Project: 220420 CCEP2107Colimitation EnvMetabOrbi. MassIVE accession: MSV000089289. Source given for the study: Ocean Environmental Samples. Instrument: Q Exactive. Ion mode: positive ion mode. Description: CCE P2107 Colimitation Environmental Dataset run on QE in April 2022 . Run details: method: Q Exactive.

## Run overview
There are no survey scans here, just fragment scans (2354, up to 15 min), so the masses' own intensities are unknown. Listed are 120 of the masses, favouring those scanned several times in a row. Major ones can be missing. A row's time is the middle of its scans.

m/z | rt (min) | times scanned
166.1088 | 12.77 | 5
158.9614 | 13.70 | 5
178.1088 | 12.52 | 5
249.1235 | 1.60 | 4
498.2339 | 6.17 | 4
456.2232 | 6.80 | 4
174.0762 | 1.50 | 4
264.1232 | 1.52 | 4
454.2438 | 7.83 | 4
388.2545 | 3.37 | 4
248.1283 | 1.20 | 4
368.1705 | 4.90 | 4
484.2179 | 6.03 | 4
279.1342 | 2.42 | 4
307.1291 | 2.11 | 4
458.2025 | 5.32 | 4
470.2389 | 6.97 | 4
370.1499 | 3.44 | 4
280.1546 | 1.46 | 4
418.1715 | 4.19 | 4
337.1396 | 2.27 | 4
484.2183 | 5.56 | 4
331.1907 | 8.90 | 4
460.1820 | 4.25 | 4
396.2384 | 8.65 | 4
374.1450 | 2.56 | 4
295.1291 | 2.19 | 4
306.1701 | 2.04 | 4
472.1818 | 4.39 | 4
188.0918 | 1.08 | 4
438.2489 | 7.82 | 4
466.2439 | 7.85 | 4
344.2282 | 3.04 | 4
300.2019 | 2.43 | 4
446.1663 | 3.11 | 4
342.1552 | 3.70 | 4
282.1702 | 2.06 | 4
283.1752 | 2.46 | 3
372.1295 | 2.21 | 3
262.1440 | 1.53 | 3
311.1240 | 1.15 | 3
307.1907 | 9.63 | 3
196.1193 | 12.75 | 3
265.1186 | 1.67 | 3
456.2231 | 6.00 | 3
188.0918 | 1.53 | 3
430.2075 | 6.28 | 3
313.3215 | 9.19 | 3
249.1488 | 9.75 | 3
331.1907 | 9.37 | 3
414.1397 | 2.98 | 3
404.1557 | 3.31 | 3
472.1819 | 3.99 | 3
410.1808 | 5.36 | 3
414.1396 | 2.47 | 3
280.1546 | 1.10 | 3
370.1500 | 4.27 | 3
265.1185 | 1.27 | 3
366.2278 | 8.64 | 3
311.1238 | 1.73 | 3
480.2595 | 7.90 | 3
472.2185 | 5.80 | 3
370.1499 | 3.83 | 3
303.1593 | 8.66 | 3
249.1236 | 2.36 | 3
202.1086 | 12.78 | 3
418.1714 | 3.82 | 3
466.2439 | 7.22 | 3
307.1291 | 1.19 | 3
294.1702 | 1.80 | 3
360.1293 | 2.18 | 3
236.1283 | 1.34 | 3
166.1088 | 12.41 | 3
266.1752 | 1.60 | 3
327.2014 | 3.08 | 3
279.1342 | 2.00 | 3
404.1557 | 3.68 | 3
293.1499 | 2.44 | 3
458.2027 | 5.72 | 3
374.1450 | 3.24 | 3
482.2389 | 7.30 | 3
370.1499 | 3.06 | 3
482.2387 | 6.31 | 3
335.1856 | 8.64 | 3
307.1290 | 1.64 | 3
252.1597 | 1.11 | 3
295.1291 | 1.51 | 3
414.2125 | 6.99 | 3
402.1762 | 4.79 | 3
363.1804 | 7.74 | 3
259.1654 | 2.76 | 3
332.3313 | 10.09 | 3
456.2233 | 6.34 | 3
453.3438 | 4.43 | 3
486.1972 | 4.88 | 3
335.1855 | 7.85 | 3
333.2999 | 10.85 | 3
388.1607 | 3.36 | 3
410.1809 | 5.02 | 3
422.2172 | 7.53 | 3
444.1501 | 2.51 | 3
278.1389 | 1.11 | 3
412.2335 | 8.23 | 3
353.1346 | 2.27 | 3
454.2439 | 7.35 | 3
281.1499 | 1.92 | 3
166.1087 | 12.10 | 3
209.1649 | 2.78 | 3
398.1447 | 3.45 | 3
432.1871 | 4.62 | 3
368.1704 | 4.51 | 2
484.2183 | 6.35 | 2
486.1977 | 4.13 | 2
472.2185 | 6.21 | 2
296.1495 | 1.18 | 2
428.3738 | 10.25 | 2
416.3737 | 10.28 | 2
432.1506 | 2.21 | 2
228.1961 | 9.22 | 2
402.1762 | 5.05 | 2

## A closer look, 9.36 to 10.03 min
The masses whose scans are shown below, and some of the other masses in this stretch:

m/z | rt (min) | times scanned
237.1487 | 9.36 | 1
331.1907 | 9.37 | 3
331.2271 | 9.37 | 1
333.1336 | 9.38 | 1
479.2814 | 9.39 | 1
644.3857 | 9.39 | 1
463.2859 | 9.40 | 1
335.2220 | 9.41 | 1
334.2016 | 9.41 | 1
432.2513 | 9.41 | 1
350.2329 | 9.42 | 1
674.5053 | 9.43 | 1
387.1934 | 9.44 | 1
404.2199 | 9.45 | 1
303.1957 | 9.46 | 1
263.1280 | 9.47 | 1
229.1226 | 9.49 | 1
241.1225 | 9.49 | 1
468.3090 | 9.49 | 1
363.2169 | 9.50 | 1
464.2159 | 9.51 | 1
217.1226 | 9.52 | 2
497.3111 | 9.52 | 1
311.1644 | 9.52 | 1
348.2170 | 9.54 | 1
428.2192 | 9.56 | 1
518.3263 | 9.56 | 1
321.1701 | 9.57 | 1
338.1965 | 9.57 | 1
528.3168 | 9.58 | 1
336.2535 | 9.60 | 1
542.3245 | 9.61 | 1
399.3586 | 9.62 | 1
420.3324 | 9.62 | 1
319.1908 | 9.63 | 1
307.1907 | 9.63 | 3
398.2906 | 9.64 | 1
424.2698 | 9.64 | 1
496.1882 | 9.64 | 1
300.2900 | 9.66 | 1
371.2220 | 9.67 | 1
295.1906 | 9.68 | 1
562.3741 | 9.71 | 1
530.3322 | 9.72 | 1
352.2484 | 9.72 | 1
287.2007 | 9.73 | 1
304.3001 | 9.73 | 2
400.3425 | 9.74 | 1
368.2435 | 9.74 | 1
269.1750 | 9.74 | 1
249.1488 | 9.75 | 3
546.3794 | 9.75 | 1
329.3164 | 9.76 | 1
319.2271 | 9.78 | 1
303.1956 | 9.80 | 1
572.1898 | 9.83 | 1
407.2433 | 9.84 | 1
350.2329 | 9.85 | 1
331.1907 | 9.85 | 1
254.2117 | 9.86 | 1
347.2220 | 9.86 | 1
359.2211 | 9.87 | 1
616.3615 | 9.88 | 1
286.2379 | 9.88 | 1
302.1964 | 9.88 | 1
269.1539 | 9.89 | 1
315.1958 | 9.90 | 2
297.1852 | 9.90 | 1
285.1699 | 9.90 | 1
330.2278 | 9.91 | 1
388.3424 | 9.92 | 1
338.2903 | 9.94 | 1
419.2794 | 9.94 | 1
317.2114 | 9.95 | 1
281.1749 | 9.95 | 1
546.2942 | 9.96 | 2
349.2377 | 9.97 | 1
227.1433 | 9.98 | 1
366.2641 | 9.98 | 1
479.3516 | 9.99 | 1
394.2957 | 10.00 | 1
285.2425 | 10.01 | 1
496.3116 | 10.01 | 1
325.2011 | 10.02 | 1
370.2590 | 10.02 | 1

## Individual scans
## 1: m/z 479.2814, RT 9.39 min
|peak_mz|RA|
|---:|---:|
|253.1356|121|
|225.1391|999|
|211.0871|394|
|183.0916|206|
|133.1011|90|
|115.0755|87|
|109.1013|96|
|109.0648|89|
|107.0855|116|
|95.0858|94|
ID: Likely formula C31H34N4O ([M+H]+, ion C31H35N4O+).
Peak formulas, by exact mass:
95.0858: C7H11+
107.0855: C8H11+
109.0648: C7H9O+
109.1013: C8H13+
133.1011: C10H13+
183.0916: C12H11N2+
211.0871: C13H11N2O+
225.1391: C15H17N2+

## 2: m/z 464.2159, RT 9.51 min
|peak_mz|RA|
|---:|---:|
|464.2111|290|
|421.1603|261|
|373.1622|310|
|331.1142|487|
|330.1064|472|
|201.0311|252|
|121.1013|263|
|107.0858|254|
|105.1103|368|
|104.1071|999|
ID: By mass alone: 121.1013 C9H13+, 107.0858 C8H11+, 104.1071 C5H14NO+.

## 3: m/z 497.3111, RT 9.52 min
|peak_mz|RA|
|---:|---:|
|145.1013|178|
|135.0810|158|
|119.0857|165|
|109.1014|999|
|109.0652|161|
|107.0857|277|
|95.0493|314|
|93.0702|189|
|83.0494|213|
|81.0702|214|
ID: Likely formula C27H44O8 ([M+H]+, ion C27H45O8+).
Peak formulas, by exact mass:
81.0702: C6H9+
83.0494: C5H7O+
93.0702: C7H9+
95.0493: C6H7O+
107.0857: C8H11+
109.0652: C7H9O+
109.1014: C8H13+
119.0857: C9H11+
135.0810: C9H11O+
145.1013: C11H13+

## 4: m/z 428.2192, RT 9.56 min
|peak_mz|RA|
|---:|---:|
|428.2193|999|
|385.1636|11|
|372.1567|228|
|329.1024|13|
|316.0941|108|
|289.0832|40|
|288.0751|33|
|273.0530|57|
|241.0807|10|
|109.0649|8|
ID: Losses from the precursor: C4H8 to 372.1567.

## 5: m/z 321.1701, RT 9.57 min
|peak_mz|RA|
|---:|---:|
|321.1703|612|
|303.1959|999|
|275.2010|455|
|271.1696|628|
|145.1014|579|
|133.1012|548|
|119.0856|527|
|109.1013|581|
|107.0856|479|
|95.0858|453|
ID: Ion formula C18H25O5+; adduct and structure open.
Peak formulas, by exact mass:
95.0858: C7H11+
107.0856: C8H11+
109.1013: C8H13+
119.0856: C9H11+
133.1012: C10H13+ (C8H12O5 lost)
145.1014: C11H13+ (C7H12O5 lost)
321.1703: C18H25O5+ (precursor)

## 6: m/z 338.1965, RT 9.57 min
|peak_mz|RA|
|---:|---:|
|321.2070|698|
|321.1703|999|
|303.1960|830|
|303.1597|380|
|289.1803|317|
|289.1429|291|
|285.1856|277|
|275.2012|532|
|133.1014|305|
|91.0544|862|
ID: Best ion formula, uncertain: C18H28NO5+.
Peak formulas, by exact mass:
91.0544: C7H7+
133.1014: C10H13+
289.1429: C17H21O4+
303.1597: C18H23O4+ (H2O + NH3 lost)
321.1703: C18H25O5+ (NH3 lost)

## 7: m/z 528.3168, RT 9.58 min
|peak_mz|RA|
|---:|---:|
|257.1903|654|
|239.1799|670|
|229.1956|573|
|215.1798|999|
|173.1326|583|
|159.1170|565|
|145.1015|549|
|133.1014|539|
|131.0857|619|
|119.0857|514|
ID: Best ion formula, uncertain: C27H46NO9+.
Peak formulas, by exact mass:
119.0857: C9H11+
131.0857: C10H11+
133.1014: C10H13+
145.1015: C11H13+
159.1170: C12H15+
173.1326: C13H17+
215.1798: C16H23+
229.1956: C17H25+
239.1799: C18H23+
257.1903: C18H25O+

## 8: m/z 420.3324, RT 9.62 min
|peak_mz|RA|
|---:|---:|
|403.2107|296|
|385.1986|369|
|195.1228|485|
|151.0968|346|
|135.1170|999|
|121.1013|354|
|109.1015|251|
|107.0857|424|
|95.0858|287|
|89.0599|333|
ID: Likely formula C22H42O6 ([M+NH4]+, ion C22H46NO6+). This scan alone may not settle the call.
Peak formulas, by exact mass:
95.0858: C7H11+
107.0857: C8H11+
109.1015: C8H13+
121.1013: C9H13+
135.1170: C10H15+
151.0968: C6H15O4+
195.1228: C8H19O5+

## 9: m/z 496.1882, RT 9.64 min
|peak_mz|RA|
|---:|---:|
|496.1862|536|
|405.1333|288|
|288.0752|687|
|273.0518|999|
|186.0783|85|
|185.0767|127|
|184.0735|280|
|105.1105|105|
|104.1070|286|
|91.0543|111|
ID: By mass alone: 104.1070 C5H14NO+, 91.0543 C7H7+.

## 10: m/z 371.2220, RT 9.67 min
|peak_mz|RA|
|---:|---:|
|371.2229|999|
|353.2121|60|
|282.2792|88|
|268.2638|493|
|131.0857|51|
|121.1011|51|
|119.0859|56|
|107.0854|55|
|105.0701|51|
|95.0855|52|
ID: Ion formula C23H31O4+; adduct and structure open.

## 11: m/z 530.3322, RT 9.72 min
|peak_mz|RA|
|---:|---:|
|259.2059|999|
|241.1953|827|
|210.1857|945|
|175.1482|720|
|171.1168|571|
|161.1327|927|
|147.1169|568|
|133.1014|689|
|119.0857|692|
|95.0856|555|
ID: Ion formula C27H48NO9+; adduct and structure open.
Peak formulas, by exact mass:
95.0856: C7H11+
119.0857: C9H11+
133.1014: C10H13+
147.1169: C11H15+
161.1327: C12H17+
171.1168: C13H15+
175.1482: C13H19+
210.1857: C13H24NO+
241.1953: C18H25+
259.2059: C18H27O+

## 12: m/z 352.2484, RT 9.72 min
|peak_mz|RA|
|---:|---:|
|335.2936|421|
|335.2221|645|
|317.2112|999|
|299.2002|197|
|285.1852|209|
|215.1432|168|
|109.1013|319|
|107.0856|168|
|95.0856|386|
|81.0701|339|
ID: Ion formula C20H34NO4+; adduct and structure open. This scan alone may not settle the call.
Peak formulas, by exact mass:
81.0701: C6H9+
95.0856: C7H11+
107.0856: C8H11+
109.1013: C8H13+
285.1852: C19H25O2+
299.2002: C20H27O2+ (2 H2O + NH3 lost)
317.2112: C20H29O3+ (H2O + NH3 lost)
335.2221: C20H31O4+ (NH3 lost)

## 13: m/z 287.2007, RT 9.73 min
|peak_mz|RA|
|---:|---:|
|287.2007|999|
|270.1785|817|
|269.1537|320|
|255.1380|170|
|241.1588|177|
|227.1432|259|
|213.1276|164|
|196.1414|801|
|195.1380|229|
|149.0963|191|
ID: Best ion formula, uncertain: C19H27O2+.
Peak formulas, by exact mass:
149.0963: C10H13O+ (C9H14O lost)
195.1380: C12H19O2+ (C7H8 lost)
213.1276: C15H17O+ (C4H10O lost)
227.1432: C16H19O+ (C3H8O lost)
241.1588: C17H21O+ (C2H6O lost)
287.2007: C19H27O2+ (precursor)

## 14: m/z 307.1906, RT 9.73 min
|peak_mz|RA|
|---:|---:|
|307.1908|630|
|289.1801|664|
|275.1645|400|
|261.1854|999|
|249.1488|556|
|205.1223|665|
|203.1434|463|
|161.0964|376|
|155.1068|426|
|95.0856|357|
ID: Ion formula C18H27O4+; adduct and structure open.
Peak formulas, by exact mass:
95.0856: C7H11+
155.1068: C9H15O2+ (C9H12O2 lost)
161.0964: C11H13O+ (C7H14O3 lost)
203.1434: C14H19O+ (C4H8O3 lost)
205.1223: C13H17O2+ (C5H10O2 lost)
249.1488: C15H21O3+ (C3H6O lost)
261.1854: C17H25O2+ (CH2O2 lost)
275.1645: C17H23O3+ (CH4O lost)
289.1801: C18H25O3+ (H2O lost)
307.1908: C18H27O4+ (precursor)

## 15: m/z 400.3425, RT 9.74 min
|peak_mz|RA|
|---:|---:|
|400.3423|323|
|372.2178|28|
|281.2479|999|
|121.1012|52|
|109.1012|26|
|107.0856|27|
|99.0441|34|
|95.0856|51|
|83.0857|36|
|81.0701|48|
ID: Ion formula C23H46NO4+; adduct and structure open.
Peak formulas, by exact mass:
81.0701: C6H9+
95.0856: C7H11+
121.1012: C9H13+
281.2479: C18H33O2+ (C5H13NO2 lost)
400.3423: C23H46NO4+ (precursor)

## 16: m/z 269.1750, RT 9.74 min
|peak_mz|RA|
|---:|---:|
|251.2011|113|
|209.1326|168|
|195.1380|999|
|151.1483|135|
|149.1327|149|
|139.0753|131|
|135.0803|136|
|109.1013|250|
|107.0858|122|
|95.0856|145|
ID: Likely formula C15H24O4 ([M+H]+, ion C15H25O4+).
Peak formulas, by exact mass:
95.0856: C7H11+ (C8H14O4 lost)
107.0858: C8H11+ (C7H14O4 lost)
109.1013: C8H13+ (C7H12O4 lost)
135.0803: C9H11O+ (C6H14O3 lost)
139.0753: C8H11O2+ (C7H14O2 lost)
149.1327: C11H17+ (C4H8O4 lost)
151.1483: C11H19+ (C4H6O4 lost)
195.1380: C12H19O2+ (C3H6O2 lost)

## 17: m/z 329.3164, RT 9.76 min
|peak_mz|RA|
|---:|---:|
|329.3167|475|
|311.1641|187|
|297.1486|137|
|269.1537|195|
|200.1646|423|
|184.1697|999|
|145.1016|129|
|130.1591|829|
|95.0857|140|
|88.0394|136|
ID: Likely formula C19H40N2O2 ([M+H]+, ion C19H41N2O2+).
Peak formulas, by exact mass:
88.0394: C3H6NO2+
95.0857: C7H11+
130.1591: C8H20N+ (C11H21NO2 lost)
145.1016: C11H13+
184.1697: C11H22NO+ (C8H19NO lost)
200.1646: C11H22NO2+ (C8H19N lost)
329.3167: C19H41N2O2+ (precursor)

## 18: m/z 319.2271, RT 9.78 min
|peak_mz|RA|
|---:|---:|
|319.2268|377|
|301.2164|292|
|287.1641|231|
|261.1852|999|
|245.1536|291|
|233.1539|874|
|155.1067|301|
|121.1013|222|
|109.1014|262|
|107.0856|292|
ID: Ion formula C20H31O3+; adduct and structure open.
Peak formulas, by exact mass:
107.0856: C8H11+
109.1014: C8H13+
121.1013: C9H13+ (C11H18O3 lost)
155.1067: C9H15O2+ (C11H16O lost)
233.1539: C15H21O2+ (C5H10O lost)
245.1536: C16H21O2+ (C4H10O lost)
261.1852: C17H25O2+ (C3H6O lost)
301.2164: C20H29O2+ (H2O lost)
319.2268: C20H31O3+ (precursor)

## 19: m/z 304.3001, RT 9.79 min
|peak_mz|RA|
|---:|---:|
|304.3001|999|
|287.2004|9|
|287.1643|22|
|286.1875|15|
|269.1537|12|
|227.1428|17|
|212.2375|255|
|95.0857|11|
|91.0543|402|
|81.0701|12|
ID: Benzododecinium, CCCCCCCCCCCC[N+](C)(C)Cc1ccccc1 or a close isomer (C21H38N, [M]+). Class: Benzene and substituted derivatives.
Peak formulas, by exact mass:
91.0543: C7H7+
212.2375: C14H30N+ (C7H8 lost)
304.3001: C21H38N+ (precursor)

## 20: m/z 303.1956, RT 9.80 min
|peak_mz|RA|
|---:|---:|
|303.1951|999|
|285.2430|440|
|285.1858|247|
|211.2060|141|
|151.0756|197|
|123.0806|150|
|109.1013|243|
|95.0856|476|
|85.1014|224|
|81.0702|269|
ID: Ion formula C19H27O3+; adduct and structure open.
Peak formulas, by exact mass:
81.0702: C6H9+
85.1014: C6H13+
95.0856: C7H11+
109.1013: C8H13+ (C11H14O3 lost)
123.0806: C8H11O+ (C11H16O2 lost)
151.0756: C9H11O2+ (C10H16O lost)
285.1858: C19H25O2+ (H2O lost)
303.1951: C19H27O3+ (precursor)

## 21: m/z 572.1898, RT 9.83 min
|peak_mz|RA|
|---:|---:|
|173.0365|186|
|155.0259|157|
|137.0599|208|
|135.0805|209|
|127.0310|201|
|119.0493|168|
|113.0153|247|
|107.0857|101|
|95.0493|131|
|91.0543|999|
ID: By mass alone: 137.0599 C8H9O2+, 135.0805 C9H11O+, 107.0857 C8H11+, 95.0493 C6H7O+, 91.0543 C7H7+. Tentative formulas, best first: C25H35NO12P+ 0.30.

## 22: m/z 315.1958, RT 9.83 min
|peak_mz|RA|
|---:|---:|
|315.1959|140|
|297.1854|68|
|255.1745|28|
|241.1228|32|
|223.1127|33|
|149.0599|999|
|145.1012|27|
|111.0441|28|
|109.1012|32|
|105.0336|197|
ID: Ion formula C20H27O3+; adduct and structure open.
Peak formulas, by exact mass:
105.0336: C7H5O+
149.0599: C9H9O2+ (C11H18O lost)
297.1854: C20H25O2+ (H2O lost)
315.1959: C20H27O3+ (precursor)

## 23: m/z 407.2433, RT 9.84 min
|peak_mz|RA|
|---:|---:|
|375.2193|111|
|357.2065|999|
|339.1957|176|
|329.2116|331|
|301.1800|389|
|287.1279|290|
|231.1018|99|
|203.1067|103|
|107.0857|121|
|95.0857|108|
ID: Likely formula C23H34O6 ([M+H]+, ion C23H35O6+).
Peak formulas, by exact mass:
95.0857: C7H11+
107.0857: C8H11+
203.1067: C13H15O2+
231.1018: C14H15O3+ (C9H20O3 lost)
301.1800: C19H25O3+ (C4H10O3 lost)
329.2116: C21H29O3+ (C2H6O3 lost)
339.1957: C22H27O3+
357.2065: C22H29O4+

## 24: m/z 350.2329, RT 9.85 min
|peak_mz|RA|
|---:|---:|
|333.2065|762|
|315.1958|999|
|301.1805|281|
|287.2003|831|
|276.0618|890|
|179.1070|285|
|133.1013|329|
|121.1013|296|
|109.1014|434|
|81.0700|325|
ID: Likely formula C20H28O4 ([M+NH4]+, ion C20H32NO4+).
Peak formulas, by exact mass:
81.0700: C6H9+
109.1014: C8H13+
121.1013: C9H13+
133.1013: C10H13+
179.1070: C11H15O2+ (C9H17NO2 lost)
287.2003: C19H27O2+ (CH5NO2 lost)
301.1805: C19H25O3+
315.1958: C20H27O3+ (H2O + NH3 lost)
333.2065: C20H29O4+ (NH3 lost)

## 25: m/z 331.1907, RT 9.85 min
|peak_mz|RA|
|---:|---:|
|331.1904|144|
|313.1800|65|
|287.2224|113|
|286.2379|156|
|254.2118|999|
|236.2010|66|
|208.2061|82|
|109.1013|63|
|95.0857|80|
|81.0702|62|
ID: Best ion formula, uncertain: C20H27O4+. Much of the strong signal is not assigned to this ion.

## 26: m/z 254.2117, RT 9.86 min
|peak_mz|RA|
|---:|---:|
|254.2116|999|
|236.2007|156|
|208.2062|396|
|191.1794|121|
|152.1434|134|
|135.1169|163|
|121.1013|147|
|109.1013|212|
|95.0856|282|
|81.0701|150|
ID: Ion formula C15H28NO2+; adduct and structure open.
Peak formulas, by exact mass:
81.0701: C6H9+ (C9H19NO2 lost)
95.0856: C7H11+ (C8H17NO2 lost)
109.1013: C8H13+ (C7H15NO2 lost)
121.1013: C9H13+ (C6H15NO2 lost)
135.1169: C10H15+ (C5H13NO2 lost)
152.1434: C10H18N+ (C5H10O2 lost)
191.1794: C14H23+ (CH5NO2 lost)
208.2062: C14H26N+ (CH2O2 lost)
236.2007: C15H26NO+ (H2O lost)
254.2116: C15H28NO2+ (precursor)

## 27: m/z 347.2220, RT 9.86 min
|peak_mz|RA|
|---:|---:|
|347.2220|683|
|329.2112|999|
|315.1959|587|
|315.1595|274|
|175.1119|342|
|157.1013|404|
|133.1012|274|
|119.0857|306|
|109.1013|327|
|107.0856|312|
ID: Ion formula C21H31O4+; adduct and structure open.
Peak formulas, by exact mass:
107.0856: C8H11+
109.1013: C8H13+
119.0857: C9H11+
133.1012: C10H13+
157.1013: C12H13+ (C9H18O4 lost)
175.1119: C12H15O+ (C9H16O3 lost)
315.1959: C20H27O3+ (CH4O lost)
329.2112: C21H29O3+ (H2O lost)
347.2220: C21H31O4+ (precursor)

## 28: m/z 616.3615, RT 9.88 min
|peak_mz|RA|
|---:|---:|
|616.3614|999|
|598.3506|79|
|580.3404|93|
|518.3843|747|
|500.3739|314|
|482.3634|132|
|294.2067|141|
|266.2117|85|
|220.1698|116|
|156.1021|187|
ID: Losses from the precursor: H2O to 598.3506, 2 H2O to 580.3404, H3PO4 to 518.3843. By mass alone: 156.1021 C8H14NO2+. Tentative formulas, best first: C33H55KNO7+ 0.24.

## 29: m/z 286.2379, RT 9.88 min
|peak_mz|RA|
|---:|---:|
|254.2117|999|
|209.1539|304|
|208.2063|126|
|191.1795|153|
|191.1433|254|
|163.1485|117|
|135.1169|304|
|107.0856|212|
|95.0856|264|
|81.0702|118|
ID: Ion formula C16H32NO3+; adduct and structure open.
Peak formulas, by exact mass:
81.0702: C6H9+
95.0856: C7H11+ (C9H21NO3 lost)
107.0856: C8H11+
135.1169: C10H15+
191.1433: C13H19O+
191.1795: C14H23+
208.2063: C14H26N+ (C2H6O3 lost)
209.1539: C13H21O2+
254.2117: C15H28NO2+ (CH4O lost)

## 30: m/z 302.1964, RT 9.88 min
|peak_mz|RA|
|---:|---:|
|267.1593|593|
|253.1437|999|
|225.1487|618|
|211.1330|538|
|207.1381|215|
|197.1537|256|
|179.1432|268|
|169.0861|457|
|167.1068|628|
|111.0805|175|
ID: Ion formula C15H28NO5+; adduct and structure open.
Peak formulas, by exact mass:
111.0805: C7H11O+ (C8H17NO4 lost)
167.1068: C10H15O2+ (C5H13NO3 lost)
169.0861: C9H13O3+ (C6H15NO2 lost)
179.1432: C12H19O+ (C3H9NO4 lost)
197.1537: C12H21O2+ (C3H7NO3 lost)
207.1381: C13H19O2+
211.1330: C12H19O3+ (C3H9NO2 lost)
225.1487: C13H21O3+ (C2H7NO2 lost)
253.1437: C14H21O4+
267.1593: C15H23O4+ (H2O + NH3 lost)

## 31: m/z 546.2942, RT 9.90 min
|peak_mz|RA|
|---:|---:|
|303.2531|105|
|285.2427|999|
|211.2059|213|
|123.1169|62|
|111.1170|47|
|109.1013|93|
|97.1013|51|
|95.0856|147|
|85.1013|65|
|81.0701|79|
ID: A weak lead: SQMG 14:0, C23H44O11S, [M+NH4]+.
Peak formulas, by exact mass:
81.0701: C6H9+
85.1013: C6H13+
95.0856: C7H11+
97.1013: C7H13+
109.1013: C8H13+
111.1170: C8H15+
123.1169: C9H15+
211.2059: C14H27O+
285.2427: C17H33O3+
303.2531: C17H35O4+

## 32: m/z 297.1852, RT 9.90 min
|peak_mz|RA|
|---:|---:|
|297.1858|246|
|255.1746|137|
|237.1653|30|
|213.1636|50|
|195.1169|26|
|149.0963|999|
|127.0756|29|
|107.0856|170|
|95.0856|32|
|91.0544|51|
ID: Appears at about the same time as scan 24, and together they fit one molecule, C20H28O4, as [M+NH4]+ there and [M+H-2H2O]+ here. That would make the ion C20H25O2+.
Peak formulas, by exact mass:
91.0544: C7H7+
107.0856: C8H11+ (C12H14O2 lost)
149.0963: C10H13O+ (C10H12O lost)
213.1636: C16H21+ (C4H4O2 lost)
255.1746: C18H23O+ (C2H2O lost)
297.1858: C20H25O2+ (precursor)

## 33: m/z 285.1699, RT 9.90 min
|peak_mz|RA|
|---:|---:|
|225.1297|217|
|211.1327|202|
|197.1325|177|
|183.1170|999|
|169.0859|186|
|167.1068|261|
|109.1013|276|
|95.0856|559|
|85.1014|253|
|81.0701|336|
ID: Likely formula C15H24O5 ([M+H]+, ion C15H25O5+).
Peak formulas, by exact mass:
81.0701: C6H9+
85.1014: C6H13+
95.0856: C7H11+ (C8H14O5 lost)
109.1013: C8H13+ (C7H12O5 lost)
167.1068: C10H15O2+ (C5H10O3 lost)
169.0859: C9H13O3+ (C6H12O2 lost)
183.1170: C14H15+
211.1327: C12H19O3+ (C3H6O2 lost)

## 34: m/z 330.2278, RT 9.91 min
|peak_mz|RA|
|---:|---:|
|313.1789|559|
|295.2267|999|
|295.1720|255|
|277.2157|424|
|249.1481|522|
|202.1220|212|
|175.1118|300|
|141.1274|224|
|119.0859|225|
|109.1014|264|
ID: Likely formula C17H28O5 ([M+NH4]+, ion C17H32NO5+). This scan alone may not settle the call.
Peak formulas, by exact mass:
109.1014: C8H13+
119.0859: C9H11+
141.1274: C9H17O+ (C8H15NO4 lost)
175.1118: C12H15O+
249.1481: C15H21O3+

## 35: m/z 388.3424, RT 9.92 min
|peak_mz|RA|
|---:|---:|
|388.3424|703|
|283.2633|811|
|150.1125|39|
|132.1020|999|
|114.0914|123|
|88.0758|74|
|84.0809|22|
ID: Ion formula C22H46NO4+; adduct and structure open. Class: Fatty Acyls.
Peak formulas, by exact mass:
88.0758: C4H10NO+
114.0914: C6H12NO+
132.1020: C6H14NO2+
283.2633: C18H35O2+ (C4H11NO2 lost)
388.3424: C22H46NO4+ (precursor)

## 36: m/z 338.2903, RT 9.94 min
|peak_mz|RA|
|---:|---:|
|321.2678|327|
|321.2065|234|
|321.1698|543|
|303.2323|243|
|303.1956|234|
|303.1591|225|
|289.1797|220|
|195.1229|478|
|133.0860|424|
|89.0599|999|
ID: Tentatively 2-[2-[2-(2-nonoxyethoxy)ethoxy]ethoxy]ethanol, CCCCCCCCCOCCOCCOCCOCCO or a related isomer (C17H36O5, [M+NH4]+). Class: Organooxygen compounds.
Peak formulas, by exact mass:
195.1229: C8H19O5+ (C9H21N lost)
Structure candidates for C17H36O5 [M+NH4]+, most likely first:
2-[2-[2-(2-nonoxyethoxy)ethoxy]ethoxy]ethanol, CCCCCCCCCOCCOCCOCCOCCO, p=34%
something else, p=66%

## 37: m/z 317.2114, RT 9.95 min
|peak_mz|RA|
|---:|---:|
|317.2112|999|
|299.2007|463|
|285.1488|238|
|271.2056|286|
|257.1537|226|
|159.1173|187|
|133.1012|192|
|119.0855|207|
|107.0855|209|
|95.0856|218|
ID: Ion formula C20H29O3+; adduct and structure open.
Peak formulas, by exact mass:
95.0856: C7H11+
107.0855: C8H11+
119.0855: C9H11+ (C11H18O3 lost)
133.1012: C10H13+ (C10H16O3 lost)
159.1173: C12H15+ (C8H14O3 lost)
257.1537: C17H21O2+ (C3H8O lost)
271.2056: C19H27O+ (CH2O2 lost)
299.2007: C20H27O2+ (H2O lost)
317.2112: C20H29O3+ (precursor)

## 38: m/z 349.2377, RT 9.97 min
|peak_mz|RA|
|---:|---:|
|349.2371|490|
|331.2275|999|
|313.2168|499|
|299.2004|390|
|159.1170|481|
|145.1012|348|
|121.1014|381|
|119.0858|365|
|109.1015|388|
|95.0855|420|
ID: Likely formula C21H32O4 ([M+H]+, ion C21H33O4+).
Peak formulas, by exact mass:
95.0855: C7H11+
109.1015: C8H13+
119.0858: C9H11+
121.1014: C9H13+
145.1012: C11H13+
159.1170: C12H15+ (C9H18O4 lost)
299.2004: C20H27O2+
313.2168: C21H29O2+ (2 H2O lost)
331.2275: C21H31O3+ (H2O lost)
349.2371: C21H33O4+ (precursor)
Structure candidates for C21H32O4 [M+H]+, most likely first:
Alfadolone, CC12CC(=O)C3C(CCC4CC(O)CCC43C)C1CCC2C(=O)CO, p=12%
something else, p=88%

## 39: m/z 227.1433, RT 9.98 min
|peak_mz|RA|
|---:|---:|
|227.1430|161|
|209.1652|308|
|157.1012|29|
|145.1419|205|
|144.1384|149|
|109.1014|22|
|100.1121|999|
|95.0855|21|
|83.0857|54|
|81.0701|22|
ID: Best ion formula, uncertain: C16H19O+. This spectrum alone may not be enough to confirm it. Much of the strong signal is not assigned to this ion.

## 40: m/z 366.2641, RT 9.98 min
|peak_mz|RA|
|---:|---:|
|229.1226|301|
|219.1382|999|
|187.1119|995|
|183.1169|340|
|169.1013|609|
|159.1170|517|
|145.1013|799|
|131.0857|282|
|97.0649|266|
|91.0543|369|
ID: Comes out with scan 38, and the two masses fit one molecule, C21H32O4, as [M+H]+ there and [M+NH4]+ here. That would make the ion C21H36NO4+.
Peak formulas, by exact mass:
91.0543: C7H7+
97.0649: C6H9O+
131.0857: C10H11+
145.1013: C11H13+
159.1170: C12H15+
169.1013: C13H13+
183.1169: C14H15+
187.1119: C13H15O+
219.1382: C14H19O2+ (C7H17NO2 lost)

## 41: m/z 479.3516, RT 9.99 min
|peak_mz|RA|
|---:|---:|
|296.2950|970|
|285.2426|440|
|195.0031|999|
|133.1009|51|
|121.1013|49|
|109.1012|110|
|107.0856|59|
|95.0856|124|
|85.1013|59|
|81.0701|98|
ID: By mass alone: 133.1009 C10H13+, 109.1012 C8H13+, 107.0856 C8H11+, 95.0856 C7H11+, 85.1013 C6H13+, 81.0701 C6H9+.

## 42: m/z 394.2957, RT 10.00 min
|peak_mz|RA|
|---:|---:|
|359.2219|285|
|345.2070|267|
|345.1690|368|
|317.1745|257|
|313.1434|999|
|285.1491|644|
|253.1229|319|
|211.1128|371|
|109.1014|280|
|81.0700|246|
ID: Best ion formula, uncertain: C23H40NO4+. Much of the strong signal is not assigned to this ion.

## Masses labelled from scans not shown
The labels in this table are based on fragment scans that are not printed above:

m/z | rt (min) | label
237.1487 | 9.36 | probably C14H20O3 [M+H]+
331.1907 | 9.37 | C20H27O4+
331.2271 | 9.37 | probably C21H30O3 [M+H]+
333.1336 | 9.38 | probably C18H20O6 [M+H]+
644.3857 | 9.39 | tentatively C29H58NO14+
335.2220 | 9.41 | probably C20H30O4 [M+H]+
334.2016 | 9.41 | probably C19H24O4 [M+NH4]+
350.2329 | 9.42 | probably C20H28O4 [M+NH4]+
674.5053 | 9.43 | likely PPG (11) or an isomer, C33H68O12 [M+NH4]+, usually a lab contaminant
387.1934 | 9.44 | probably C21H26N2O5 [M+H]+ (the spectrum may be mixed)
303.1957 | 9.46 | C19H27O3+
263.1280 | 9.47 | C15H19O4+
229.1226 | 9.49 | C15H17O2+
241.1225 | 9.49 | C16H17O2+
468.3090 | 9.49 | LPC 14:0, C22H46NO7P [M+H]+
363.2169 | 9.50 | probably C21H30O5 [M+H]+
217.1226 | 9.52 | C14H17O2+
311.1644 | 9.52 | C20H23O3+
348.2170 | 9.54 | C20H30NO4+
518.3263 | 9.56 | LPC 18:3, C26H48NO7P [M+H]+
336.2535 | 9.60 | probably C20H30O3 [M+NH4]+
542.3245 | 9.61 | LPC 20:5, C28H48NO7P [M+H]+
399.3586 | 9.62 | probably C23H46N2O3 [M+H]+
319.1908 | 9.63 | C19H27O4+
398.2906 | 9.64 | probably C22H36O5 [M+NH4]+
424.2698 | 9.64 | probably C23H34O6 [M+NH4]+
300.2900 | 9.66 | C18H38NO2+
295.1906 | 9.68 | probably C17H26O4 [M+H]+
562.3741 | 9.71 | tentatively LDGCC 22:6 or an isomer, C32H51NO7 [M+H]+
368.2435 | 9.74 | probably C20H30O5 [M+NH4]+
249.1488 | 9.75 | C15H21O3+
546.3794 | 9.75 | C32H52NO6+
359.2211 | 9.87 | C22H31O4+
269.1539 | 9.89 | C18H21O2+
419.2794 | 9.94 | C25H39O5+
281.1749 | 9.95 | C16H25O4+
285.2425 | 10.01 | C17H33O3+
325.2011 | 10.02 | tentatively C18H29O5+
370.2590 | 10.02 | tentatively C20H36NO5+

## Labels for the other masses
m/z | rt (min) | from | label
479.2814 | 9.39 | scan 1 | probably C31H34N4O [M+H]+
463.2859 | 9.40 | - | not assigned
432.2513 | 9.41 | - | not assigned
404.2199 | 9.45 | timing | probably [M+NH4]+ of the molecule that gives 387.1934 (C21H26N2O5)
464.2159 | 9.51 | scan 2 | not assigned
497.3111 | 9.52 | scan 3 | probably C27H44O8 [M+H]+
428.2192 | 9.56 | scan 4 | not assigned
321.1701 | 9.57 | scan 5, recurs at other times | C18H25O5+ (perhaps background, or a peak's tail)
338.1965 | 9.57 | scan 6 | tentatively C18H28NO5+
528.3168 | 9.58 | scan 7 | tentatively C27H46NO9+
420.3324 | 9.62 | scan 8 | probably C22H42O6 [M+NH4]+
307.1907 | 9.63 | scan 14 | C18H27O4+
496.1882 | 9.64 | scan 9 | not assigned
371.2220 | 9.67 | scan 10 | probably C23H31O4+
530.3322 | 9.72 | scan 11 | C27H48NO9+
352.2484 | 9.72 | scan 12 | probably C20H34NO4+
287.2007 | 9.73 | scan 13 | tentatively C19H27O2+
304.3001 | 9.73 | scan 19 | Benzododecinium or an isomer, C21H38N [M]+, usually a lab contaminant
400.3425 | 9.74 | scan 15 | C23H46NO4+
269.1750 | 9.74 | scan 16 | probably C15H24O4 [M+H]+
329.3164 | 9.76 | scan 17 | probably C19H40N2O2 [M+H]+
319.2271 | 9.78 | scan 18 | C20H31O3+
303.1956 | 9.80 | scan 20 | C19H27O3+
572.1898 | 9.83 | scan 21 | not assigned
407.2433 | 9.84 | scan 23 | probably C23H34O6 [M+H]+
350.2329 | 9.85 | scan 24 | probably C20H28O4 [M+NH4]+
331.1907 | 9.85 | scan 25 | tentatively C20H27O4+ (the spectrum may be mixed)
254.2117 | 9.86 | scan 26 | C15H28NO2+
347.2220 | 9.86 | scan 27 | C21H31O4+
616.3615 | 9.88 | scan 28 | not assigned
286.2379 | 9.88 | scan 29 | C16H32NO3+
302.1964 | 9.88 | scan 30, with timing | probably [M+NH4]+ of the molecule that gives 285.1699 (C15H24O5)
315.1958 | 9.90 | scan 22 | C20H27O3+
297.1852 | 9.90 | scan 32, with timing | probably [M+H-2H2O]+ of the molecule that gives 350.2329 (C20H28O4)
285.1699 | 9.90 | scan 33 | probably C15H24O5 [M+H]+
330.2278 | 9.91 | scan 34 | probably C17H28O5 [M+NH4]+
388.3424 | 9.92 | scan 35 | C22H46NO4+
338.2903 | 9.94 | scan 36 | tentatively 2-[2-[2-(2-nonoxyethoxy)ethoxy]ethoxy]ethanol or an isomer, C17H36O5 [M+NH4]+, usually a lab contaminant
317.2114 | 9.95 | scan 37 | C20H29O3+
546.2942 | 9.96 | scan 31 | tentatively SQMG 14:0, C23H44O11S [M+NH4]+
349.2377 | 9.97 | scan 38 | probably C21H32O4 [M+H]+
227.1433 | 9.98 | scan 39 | tentatively C16H19O+ (the spectrum may be mixed)
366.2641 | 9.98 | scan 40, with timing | probably [M+NH4]+ of the molecule that gives 349.2377 (C21H32O4)
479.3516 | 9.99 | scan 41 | not assigned
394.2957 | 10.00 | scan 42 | tentatively C23H40NO4+ (the spectrum may be mixed)
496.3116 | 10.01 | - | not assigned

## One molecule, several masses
- At 9.44 min, 2 masses probably come from one molecule, C21H26N2O5: 387.1934 [M+H]+ and 404.2199 [M+NH4]+.
- At 9.85 min, 2 masses probably come from one molecule, C20H28O4: 350.2329 [M+NH4]+ and 297.1852 [M+H-2H2O]+.
- At 9.90 min, 2 masses probably come from one molecule, C15H24O5: 285.1699 [M+H]+ and 302.1964 [M+NH4]+.
- At 9.97 min, 2 masses probably come from one molecule, C21H32O4: 349.2377 [M+H]+ and 366.2641 [M+NH4]+.